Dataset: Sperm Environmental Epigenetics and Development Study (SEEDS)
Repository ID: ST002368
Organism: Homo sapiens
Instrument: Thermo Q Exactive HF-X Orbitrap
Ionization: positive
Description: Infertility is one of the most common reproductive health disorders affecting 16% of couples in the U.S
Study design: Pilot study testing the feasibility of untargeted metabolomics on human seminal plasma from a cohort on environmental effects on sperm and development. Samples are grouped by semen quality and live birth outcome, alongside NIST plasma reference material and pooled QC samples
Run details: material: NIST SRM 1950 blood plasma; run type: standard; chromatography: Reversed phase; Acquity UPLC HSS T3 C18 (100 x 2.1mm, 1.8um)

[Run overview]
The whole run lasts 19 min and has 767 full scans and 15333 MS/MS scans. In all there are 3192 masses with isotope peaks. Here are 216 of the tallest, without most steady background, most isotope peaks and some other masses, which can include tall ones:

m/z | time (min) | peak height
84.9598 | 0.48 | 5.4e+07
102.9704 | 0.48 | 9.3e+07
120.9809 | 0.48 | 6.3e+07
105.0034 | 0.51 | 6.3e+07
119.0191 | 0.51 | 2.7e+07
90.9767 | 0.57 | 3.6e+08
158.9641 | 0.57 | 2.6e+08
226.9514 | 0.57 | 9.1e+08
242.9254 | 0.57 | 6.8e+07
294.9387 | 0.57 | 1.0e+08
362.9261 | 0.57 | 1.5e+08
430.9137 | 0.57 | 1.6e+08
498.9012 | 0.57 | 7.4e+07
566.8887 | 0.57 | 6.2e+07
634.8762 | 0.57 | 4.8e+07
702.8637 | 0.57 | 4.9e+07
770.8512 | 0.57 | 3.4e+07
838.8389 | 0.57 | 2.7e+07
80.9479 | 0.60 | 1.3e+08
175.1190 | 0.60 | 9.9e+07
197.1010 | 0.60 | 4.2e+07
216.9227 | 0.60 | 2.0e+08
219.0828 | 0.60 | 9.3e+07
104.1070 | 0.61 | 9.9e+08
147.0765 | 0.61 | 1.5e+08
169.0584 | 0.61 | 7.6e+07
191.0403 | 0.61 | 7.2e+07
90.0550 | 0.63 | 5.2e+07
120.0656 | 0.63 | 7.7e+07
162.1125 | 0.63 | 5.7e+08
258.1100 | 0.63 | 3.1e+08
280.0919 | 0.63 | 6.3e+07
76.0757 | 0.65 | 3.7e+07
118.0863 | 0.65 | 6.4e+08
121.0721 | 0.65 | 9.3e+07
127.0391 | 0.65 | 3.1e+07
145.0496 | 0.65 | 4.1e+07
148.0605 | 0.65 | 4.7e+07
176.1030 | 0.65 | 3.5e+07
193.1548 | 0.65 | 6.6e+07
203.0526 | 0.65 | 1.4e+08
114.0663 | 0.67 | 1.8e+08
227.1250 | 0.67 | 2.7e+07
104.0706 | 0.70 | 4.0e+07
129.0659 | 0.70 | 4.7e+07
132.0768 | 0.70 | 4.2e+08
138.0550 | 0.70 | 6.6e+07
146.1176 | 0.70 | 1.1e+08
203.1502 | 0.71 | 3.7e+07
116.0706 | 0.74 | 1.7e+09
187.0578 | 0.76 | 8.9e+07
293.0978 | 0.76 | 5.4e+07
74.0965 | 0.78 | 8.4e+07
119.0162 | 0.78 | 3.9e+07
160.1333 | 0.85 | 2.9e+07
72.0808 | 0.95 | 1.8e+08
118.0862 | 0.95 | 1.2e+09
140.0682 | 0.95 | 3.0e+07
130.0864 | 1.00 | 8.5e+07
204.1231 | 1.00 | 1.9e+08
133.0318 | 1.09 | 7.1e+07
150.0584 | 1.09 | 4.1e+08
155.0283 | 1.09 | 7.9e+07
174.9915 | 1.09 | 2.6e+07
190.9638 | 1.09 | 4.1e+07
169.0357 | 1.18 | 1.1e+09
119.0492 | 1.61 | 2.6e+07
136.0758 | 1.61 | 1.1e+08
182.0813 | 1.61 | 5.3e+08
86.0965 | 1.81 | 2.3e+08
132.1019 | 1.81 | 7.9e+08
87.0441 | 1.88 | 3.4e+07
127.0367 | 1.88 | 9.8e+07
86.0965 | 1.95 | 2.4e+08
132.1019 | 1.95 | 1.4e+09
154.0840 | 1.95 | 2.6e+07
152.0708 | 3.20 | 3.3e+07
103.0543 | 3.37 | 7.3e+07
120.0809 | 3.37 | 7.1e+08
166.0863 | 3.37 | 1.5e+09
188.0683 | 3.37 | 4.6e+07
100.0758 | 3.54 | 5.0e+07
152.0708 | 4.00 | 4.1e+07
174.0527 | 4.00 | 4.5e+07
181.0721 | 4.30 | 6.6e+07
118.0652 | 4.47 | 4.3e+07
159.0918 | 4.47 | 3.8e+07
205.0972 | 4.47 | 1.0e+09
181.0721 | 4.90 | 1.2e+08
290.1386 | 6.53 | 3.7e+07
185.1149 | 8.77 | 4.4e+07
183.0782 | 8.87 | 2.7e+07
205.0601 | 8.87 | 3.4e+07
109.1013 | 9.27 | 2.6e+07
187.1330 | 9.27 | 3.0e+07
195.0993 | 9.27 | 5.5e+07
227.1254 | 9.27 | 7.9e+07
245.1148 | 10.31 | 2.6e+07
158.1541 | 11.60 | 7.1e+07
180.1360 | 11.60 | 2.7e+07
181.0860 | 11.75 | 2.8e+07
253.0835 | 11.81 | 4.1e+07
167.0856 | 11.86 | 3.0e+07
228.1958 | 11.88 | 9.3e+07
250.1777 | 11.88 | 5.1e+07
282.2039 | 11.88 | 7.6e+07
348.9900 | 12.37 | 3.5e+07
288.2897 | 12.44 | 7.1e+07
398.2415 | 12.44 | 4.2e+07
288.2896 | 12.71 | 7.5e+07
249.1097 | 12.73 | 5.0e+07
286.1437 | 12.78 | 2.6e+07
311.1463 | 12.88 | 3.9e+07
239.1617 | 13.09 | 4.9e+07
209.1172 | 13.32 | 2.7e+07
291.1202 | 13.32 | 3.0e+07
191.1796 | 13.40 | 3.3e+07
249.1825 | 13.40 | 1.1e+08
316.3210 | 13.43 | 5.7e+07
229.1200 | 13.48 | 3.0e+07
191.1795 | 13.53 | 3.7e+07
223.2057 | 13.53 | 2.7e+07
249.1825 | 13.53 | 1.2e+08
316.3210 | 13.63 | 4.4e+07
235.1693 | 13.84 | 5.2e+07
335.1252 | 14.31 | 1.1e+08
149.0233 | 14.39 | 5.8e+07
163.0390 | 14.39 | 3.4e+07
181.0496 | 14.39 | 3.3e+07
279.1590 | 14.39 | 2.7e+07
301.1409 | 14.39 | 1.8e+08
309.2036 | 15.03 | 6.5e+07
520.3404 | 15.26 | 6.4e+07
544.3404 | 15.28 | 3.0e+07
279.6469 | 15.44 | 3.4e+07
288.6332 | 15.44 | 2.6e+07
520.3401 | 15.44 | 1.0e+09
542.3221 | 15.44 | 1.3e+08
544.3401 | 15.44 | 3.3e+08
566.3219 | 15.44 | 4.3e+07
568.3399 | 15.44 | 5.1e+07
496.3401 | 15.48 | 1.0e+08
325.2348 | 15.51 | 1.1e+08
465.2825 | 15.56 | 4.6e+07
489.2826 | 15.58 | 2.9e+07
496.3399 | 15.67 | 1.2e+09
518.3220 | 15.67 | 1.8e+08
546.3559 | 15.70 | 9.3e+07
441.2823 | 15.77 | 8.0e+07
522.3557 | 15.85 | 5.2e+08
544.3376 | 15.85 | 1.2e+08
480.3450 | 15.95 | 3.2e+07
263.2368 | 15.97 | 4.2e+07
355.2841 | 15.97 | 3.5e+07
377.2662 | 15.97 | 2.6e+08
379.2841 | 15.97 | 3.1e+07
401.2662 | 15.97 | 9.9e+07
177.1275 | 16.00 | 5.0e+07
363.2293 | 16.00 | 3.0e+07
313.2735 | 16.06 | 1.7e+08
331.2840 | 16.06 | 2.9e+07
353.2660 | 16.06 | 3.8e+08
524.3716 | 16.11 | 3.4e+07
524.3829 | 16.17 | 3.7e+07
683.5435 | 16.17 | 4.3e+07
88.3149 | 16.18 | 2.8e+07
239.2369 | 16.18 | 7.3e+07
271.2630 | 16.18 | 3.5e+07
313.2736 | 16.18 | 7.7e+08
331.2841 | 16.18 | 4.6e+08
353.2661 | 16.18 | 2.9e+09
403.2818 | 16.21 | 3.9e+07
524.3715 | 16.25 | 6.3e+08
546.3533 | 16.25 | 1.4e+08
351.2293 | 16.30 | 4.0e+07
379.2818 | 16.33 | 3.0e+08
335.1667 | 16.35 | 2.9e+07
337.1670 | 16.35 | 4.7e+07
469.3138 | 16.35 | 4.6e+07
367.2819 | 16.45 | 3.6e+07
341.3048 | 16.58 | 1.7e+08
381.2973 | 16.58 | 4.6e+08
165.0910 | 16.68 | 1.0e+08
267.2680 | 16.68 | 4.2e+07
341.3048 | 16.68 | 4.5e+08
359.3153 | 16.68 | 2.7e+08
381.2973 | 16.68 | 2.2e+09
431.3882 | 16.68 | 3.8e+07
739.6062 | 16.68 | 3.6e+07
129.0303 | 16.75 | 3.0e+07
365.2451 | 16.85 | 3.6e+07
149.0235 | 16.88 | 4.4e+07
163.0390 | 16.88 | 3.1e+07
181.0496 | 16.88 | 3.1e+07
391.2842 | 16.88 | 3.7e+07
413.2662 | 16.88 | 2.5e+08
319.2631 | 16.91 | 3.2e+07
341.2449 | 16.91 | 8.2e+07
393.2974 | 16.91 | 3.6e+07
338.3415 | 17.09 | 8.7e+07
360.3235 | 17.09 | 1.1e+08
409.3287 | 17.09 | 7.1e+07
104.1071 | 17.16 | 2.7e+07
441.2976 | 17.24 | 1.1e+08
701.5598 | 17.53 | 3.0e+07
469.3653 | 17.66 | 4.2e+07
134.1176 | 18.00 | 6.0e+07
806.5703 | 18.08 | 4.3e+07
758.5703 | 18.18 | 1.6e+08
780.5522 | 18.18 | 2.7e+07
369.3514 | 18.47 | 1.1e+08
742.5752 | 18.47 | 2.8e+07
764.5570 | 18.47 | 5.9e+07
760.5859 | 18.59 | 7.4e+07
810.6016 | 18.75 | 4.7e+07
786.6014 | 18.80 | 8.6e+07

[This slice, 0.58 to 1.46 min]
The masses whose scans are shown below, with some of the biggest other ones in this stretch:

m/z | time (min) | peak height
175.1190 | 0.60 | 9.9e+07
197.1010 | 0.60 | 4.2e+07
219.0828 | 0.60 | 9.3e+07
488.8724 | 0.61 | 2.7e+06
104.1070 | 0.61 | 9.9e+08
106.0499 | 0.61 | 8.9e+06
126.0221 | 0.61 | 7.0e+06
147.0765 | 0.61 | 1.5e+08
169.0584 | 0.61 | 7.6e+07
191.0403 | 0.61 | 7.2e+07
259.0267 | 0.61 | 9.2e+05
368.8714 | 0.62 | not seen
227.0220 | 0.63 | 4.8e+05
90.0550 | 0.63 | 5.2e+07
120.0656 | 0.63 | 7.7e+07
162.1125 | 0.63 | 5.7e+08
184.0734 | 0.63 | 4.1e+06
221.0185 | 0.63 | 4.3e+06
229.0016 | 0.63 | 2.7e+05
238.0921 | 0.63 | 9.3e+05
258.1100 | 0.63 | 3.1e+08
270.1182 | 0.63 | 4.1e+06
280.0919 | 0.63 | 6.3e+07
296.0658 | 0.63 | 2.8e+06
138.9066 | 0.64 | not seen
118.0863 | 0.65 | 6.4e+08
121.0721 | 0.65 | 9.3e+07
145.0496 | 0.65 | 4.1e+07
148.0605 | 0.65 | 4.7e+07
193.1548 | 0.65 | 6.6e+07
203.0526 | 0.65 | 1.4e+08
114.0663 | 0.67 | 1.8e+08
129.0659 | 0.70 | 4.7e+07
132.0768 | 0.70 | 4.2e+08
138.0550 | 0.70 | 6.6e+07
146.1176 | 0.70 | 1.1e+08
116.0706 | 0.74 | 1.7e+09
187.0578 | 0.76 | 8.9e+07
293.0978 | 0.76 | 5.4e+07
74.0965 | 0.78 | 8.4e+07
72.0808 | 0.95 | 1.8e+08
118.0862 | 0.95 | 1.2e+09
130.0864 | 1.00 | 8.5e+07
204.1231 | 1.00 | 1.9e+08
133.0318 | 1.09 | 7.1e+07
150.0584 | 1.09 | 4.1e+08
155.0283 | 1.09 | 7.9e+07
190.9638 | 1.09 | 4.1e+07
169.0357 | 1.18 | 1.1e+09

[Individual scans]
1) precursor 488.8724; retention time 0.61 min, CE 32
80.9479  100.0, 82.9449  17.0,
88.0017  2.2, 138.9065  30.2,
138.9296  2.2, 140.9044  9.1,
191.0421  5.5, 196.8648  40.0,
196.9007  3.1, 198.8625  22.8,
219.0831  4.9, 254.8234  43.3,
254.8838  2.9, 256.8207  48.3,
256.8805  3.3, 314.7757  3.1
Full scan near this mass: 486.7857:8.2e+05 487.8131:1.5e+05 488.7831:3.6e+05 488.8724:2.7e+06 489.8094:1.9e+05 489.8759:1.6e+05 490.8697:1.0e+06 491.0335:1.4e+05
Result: Likely inorganic or metal-containing ion.

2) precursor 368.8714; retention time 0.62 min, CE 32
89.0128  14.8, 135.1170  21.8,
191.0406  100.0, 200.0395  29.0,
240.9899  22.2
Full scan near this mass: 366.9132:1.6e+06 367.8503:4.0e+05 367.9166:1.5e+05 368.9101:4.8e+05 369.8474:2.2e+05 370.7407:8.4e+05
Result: Probably not a sample metabolite as such: salt cluster ion, C4O4ClF6Na3K+. A better scan would help confirm this.

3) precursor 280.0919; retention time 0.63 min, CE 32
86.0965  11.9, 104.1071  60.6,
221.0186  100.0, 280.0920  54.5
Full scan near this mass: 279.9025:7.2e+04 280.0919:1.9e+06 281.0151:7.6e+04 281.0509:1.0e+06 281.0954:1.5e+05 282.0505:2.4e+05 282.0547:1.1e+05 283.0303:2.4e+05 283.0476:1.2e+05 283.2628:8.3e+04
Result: Likely Glycero-3-phosphocholine, C[N+](C)(C)CCOP(=O)([O-])OCC(O)CO (C8H20NO6P, [M+Na]+). Class: Glycerophospholipids.
Annotated peaks: 280.0920 C8H20NNaO6P+ (precursor); 221.0186 C5H11NaO6P+ (*CCOP(=O)([O-])OCC(O)CO); 104.1071 C5H14NO+ choline; 86.0965 C5H12N+
Candidates for C8H20NO6P [M+Na]+, with the chance of each: Glycero-3-phosphocholine, C[N+](C)(C)CCOP(=O)([O-])OCC(O)CO: 80%; other: 20%

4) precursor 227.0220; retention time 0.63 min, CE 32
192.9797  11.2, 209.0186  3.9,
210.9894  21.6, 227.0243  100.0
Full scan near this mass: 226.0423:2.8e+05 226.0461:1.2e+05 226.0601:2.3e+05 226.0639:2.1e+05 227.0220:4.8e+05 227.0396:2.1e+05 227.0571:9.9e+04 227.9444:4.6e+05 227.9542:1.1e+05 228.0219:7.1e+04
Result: Likely inorganic or metal-containing ion. A better scan would help confirm this.

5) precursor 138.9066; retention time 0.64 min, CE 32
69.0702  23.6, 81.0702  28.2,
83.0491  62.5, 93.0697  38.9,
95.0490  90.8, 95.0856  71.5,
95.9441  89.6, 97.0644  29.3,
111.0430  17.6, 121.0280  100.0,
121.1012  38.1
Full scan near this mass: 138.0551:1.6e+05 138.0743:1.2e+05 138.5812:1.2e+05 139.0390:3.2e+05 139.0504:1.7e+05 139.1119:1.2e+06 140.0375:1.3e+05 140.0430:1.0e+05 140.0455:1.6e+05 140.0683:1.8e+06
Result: No formula scored well. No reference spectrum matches.

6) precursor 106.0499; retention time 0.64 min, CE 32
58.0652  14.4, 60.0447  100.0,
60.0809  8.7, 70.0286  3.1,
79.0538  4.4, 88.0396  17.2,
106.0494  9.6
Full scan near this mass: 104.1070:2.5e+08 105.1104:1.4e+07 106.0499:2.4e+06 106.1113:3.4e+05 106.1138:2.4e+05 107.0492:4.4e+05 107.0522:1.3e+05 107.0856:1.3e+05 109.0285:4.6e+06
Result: Likely SERINE, NC(CO)C(=O)O (C3H7NO3, [M+H]+). Class: Carboxylic acids and derivatives.
Annotated peaks: 106.0494 C3H8NO3+ (precursor); 88.0396 C3H6NO2+ (loss of H2O); 60.0447 C2H6NO+ (loss of CH2O2)
Candidates for C3H7NO3 [M+H]+, with the chance of each: SERINE, NC(CO)C(=O)O: 82%; other: 18%

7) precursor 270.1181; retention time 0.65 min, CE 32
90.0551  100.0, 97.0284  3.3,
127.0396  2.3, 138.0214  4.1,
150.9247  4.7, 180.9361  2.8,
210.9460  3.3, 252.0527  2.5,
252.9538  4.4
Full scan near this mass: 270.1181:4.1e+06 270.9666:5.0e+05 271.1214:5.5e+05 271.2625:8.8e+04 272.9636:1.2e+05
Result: Best ion formula, uncertain: C9H20NO8+. This ion alone may not settle the call.
Annotated peaks: 90.0551 C3H8NO2+

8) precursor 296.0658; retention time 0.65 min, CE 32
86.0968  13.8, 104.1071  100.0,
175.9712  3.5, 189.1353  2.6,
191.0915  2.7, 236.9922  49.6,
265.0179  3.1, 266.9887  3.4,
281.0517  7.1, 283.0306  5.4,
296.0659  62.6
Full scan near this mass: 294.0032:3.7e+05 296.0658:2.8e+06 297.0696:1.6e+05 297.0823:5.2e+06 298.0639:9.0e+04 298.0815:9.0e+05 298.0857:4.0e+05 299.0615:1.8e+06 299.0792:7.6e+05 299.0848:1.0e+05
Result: Appears at about the same time as scan 3, and together they fit one molecule, C8H20NO6P, as [M+Na]+ there and [M+K]+ here. Best structure, with high confidence: Glycero-3-phosphocholine, C[N+](C)(C)CCOP(=O)([O-])OCC(O)CO (C8H20NO6P, [M+K]+). Class: Glycerophospholipids.
Annotated peaks: 296.0659 C8H20KNO6P+ (precursor); 236.9922 C5H11KO6P+ (*CCOP(=O)([O-])OCC(O)CO); 104.1071 C5H14NO+ choline; 86.0968 C5H12N+
Candidates for C8H20NO6P [M+K]+, with the chance of each: Glycero-3-phosphocholine, C[N+](C)(C)CCOP(=O)([O-])OCC(O)CO: 94%; other: 6%

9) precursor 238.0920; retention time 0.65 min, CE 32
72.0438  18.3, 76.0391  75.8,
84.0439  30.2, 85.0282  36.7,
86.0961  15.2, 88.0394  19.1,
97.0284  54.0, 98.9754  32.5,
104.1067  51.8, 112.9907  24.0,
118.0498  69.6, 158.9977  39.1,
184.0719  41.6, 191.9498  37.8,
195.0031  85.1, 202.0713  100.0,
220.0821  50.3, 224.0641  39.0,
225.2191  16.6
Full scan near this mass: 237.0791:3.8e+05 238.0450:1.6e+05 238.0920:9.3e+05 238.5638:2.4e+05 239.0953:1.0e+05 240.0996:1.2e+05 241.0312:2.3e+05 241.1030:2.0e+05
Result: Precursor loses H2O to 220.0821, 2 H2O to 202.0713, C6H10O5 to 76.0391. Small ions: 118.0498 C4H8NO3+, 104.1067 C5H14NO+, 88.0394 C3H6NO2+, 85.0282 C4H5O2+, 84.0439 C4H6NO+, 76.0391 C2H6NO2+. Possible markers: 104.1067 (choline), 84.0439 (glutamate or glutamine fragment). No formula scored well. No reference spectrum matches.

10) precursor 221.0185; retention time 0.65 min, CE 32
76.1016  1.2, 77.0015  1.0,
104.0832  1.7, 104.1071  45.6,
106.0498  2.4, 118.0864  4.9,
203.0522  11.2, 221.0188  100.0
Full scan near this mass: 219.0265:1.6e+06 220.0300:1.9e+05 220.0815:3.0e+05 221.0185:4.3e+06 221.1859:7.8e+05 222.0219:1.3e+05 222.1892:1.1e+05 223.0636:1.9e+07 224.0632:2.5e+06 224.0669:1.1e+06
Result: Comes out with scan 3, whose fragments include this mass, so it may be a piece broken off in the ion source. Going by this scan only: The ion is C5H11NaO6P+. Possibly formed in the source.

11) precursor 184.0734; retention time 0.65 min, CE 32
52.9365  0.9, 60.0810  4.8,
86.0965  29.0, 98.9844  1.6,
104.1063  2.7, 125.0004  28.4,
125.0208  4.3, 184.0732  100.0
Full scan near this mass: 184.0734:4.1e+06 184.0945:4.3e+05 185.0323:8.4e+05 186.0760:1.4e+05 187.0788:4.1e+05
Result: The ion is C7H15KNO2+. This ion alone may not settle the call.
Annotated peaks: 184.0732 C7H15KNO2+ (precursor); 125.0004 C4H6KO2+ (loss of C3H9N); 104.1063 C5H14NO+ (loss of C2HKO); 98.9844 C2H4KO2+ (loss of C5H11N); 86.0965 C5H12N+ (loss of C2H3KO2); 60.0810 C3H10N+

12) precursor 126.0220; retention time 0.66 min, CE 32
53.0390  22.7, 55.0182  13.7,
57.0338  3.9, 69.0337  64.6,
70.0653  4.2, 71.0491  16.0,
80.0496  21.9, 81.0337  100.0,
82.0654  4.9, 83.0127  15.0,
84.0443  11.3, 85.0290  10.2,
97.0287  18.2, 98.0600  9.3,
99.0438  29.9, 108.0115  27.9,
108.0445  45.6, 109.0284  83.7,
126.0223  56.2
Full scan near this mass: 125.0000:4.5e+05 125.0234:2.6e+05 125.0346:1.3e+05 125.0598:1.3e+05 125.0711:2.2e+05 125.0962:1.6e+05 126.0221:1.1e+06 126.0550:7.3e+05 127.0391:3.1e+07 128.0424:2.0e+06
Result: Best ion formula, uncertain: C2H8NO3S+. The call may need more than this one scan. Some main peaks are unassigned, so the spectrum may be mixed.

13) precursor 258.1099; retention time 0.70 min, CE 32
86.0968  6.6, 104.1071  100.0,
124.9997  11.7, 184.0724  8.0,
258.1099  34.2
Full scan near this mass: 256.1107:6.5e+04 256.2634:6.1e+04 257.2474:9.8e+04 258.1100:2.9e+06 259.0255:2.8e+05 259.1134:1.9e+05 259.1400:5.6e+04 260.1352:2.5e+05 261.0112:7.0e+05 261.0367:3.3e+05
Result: Elutes with scan 3, and the two masses fit one molecule, C8H20NO6P, as [M+Na]+ there and [M+H]+ here. From this scan alone: Tentative formulas, best first: C8H21NO6P+, score 0.85. Assuming C8H21NO6P+: fragments: 124.9997 C2H6O4P+, 104.1071 C5H14NO+, 86.0968 C5H12N+. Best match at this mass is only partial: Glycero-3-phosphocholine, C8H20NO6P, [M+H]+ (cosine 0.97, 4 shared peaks).

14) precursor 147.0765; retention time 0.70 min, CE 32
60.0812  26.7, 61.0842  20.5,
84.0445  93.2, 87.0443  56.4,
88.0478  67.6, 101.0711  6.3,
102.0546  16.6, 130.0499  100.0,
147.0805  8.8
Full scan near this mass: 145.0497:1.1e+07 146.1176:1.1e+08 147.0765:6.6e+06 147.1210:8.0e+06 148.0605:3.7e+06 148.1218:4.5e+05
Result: Likely Glutamine, NC(=O)CCC(N)C(=O)O (C5H10N2O3, [M+H]+). Class: Carboxylic acids and derivatives. The spectrum may be mixed.
Annotated peaks: 130.0499 C5H8NO3+ (loss of NH3); 102.0546 C4H8NO2+ (loss of CH3NO); 101.0711 C4H9N2O+ (loss of CH2O2); 87.0443 C4H7O2+ (loss of CH4N2O); 84.0445 C4H6NO+ (loss of CH5NO2); 60.0812 C3H10N+ (loss of C2HNO3)
Candidates for C5H10N2O3 [M+H]+, with the chance of each: Glutamine, NC(=O)CCC(N)C(=O)O: 86%; other: 14%

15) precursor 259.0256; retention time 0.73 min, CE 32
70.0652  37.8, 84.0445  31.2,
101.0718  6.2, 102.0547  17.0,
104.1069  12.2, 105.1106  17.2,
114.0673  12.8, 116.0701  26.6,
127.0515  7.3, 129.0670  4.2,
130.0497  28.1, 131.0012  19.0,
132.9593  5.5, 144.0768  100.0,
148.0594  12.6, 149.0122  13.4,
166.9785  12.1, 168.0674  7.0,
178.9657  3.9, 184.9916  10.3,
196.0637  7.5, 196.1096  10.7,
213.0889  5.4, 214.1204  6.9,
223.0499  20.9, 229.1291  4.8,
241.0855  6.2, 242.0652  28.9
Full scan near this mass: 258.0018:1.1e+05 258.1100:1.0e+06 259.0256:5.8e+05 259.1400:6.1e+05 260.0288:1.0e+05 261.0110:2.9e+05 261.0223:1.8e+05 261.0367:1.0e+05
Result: No formula scored well. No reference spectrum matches. The spectrum may be mixed.

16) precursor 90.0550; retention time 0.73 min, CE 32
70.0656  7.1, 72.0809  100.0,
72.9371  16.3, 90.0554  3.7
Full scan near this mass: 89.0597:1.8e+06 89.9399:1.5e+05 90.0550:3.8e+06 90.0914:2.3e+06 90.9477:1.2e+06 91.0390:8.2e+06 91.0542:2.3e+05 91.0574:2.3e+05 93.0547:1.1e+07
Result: The ion is C3H8NO2+. A better scan would help confirm this. Some main peaks are unassigned, so the spectrum may be mixed.

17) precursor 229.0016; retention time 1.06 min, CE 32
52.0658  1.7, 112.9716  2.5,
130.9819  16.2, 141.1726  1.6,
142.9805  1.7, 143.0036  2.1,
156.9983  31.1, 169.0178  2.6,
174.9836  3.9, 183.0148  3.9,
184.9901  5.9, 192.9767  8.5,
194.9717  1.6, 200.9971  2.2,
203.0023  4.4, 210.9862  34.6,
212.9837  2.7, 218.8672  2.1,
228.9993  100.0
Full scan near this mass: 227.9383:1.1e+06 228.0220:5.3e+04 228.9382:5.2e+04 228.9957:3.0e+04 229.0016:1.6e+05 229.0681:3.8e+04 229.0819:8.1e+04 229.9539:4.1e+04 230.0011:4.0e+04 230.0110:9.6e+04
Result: Likely inorganic or metal-containing ion. A better scan would help confirm this. The spectrum may be mixed.

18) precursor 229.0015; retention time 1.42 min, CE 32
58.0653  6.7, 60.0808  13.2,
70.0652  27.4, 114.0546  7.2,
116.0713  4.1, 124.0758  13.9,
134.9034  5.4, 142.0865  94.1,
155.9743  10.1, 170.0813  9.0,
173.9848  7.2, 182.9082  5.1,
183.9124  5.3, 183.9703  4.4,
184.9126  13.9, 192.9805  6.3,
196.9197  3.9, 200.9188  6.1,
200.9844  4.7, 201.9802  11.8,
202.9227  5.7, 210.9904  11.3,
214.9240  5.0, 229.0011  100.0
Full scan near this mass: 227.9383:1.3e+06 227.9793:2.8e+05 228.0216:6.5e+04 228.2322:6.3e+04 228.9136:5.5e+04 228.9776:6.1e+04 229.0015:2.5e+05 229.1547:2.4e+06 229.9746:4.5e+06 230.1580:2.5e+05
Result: No formula scored well. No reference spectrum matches. The spectrum may be mixed.

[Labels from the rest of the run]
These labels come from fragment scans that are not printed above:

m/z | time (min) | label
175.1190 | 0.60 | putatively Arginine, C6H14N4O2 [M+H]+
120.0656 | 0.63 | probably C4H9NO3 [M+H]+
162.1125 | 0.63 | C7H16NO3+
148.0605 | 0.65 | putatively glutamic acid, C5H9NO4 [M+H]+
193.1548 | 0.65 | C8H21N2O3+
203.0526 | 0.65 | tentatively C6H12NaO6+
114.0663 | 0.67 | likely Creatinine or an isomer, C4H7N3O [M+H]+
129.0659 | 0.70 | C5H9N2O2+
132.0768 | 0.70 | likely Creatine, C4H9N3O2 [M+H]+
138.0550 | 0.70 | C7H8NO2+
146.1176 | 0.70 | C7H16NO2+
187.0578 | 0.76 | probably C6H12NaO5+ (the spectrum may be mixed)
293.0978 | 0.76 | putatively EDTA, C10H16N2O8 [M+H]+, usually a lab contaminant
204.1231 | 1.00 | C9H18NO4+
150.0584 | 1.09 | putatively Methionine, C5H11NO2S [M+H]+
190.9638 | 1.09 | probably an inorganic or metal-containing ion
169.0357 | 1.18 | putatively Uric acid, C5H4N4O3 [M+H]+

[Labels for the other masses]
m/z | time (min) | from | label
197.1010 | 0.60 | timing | probably [M+Na]+ of the molecule that gives 175.1190 (putatively Arginine)
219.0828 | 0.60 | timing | probably [M+2Na-H]+ of the molecule that gives 175.1190 (putatively Arginine)
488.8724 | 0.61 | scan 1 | probably an inorganic or metal-containing ion
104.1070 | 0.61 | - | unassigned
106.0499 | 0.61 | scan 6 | likely SERINE, C3H7NO3 [M+H]+
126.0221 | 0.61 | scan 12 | tentatively C2H8NO3S+ (the spectrum may be mixed)
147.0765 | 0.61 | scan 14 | likely Glutamine, C5H10N2O3 [M+H]+ (the spectrum may be mixed)
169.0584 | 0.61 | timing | probably [M+Na]+ of the molecule that gives 147.0765 (likely Glutamine)
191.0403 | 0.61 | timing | probably [M+2Na-H]+ of the molecule that gives 147.0765 (likely Glutamine)
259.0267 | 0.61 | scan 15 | unassigned
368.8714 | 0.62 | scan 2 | probably a salt cluster ion (not in the survey scan, so doubtful)
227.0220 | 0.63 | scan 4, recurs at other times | probably an inorganic or metal-containing ion (perhaps background, or a peak's tail)
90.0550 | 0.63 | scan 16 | probably C3H8NO2+ (the spectrum may be mixed)
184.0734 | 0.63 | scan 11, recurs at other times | probably C7H15KNO2+ (perhaps background, or a peak's tail)
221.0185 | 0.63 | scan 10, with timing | C5H11NaO6P+, probably an in-source fragment of the molecule that gives 280.0919 (likely Glycero-3-phosphocholine)
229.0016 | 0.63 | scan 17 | probably an inorganic or metal-containing ion
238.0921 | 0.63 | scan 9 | unassigned
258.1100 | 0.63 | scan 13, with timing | probably [M+H]+ of the molecule that gives 280.0919 (likely Glycero-3-phosphocholine)
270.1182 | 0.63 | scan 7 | tentatively C9H20NO8+
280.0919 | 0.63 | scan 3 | likely Glycero-3-phosphocholine, C8H20NO6P [M+Na]+
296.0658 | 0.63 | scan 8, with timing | probably [M+K]+ of the molecule that gives 280.0919 (likely Glycero-3-phosphocholine)
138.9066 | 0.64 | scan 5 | unassigned
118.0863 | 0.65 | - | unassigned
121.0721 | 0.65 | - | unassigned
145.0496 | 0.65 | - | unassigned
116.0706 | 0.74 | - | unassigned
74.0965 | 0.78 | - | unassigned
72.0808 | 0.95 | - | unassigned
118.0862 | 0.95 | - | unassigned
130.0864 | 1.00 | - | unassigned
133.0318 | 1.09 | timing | probably [M+H-NH3]+ of the molecule that gives 150.0584 (putatively Methionine)
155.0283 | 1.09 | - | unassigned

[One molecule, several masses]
- At 0.60 min, 3 masses probably come from one molecule, putatively Arginine (C6H14N4O2): 175.1190 [M+H]+, 197.1010 [M+Na]+ and 219.0828 [M+2Na-H]+.
- At 0.61 min, 3 masses probably come from one molecule, likely Glutamine (C5H10N2O3): 147.0765 [M+H]+, 169.0584 [M+Na]+ and 191.0403 [M+2Na-H]+.
- At 0.63 min, 4 masses probably come from one molecule, likely Glycero-3-phosphocholine (C8H20NO6P): 280.0919 [M+Na]+, 258.1100 [M+H]+, 296.0658 [M+K]+ and 221.0185 fragment.
- At 1.09 min, 2 masses probably come from one molecule, putatively Methionine (C5H11NO2S): 150.0584 [M+H]+ and 133.0318 [M+H-NH3]+.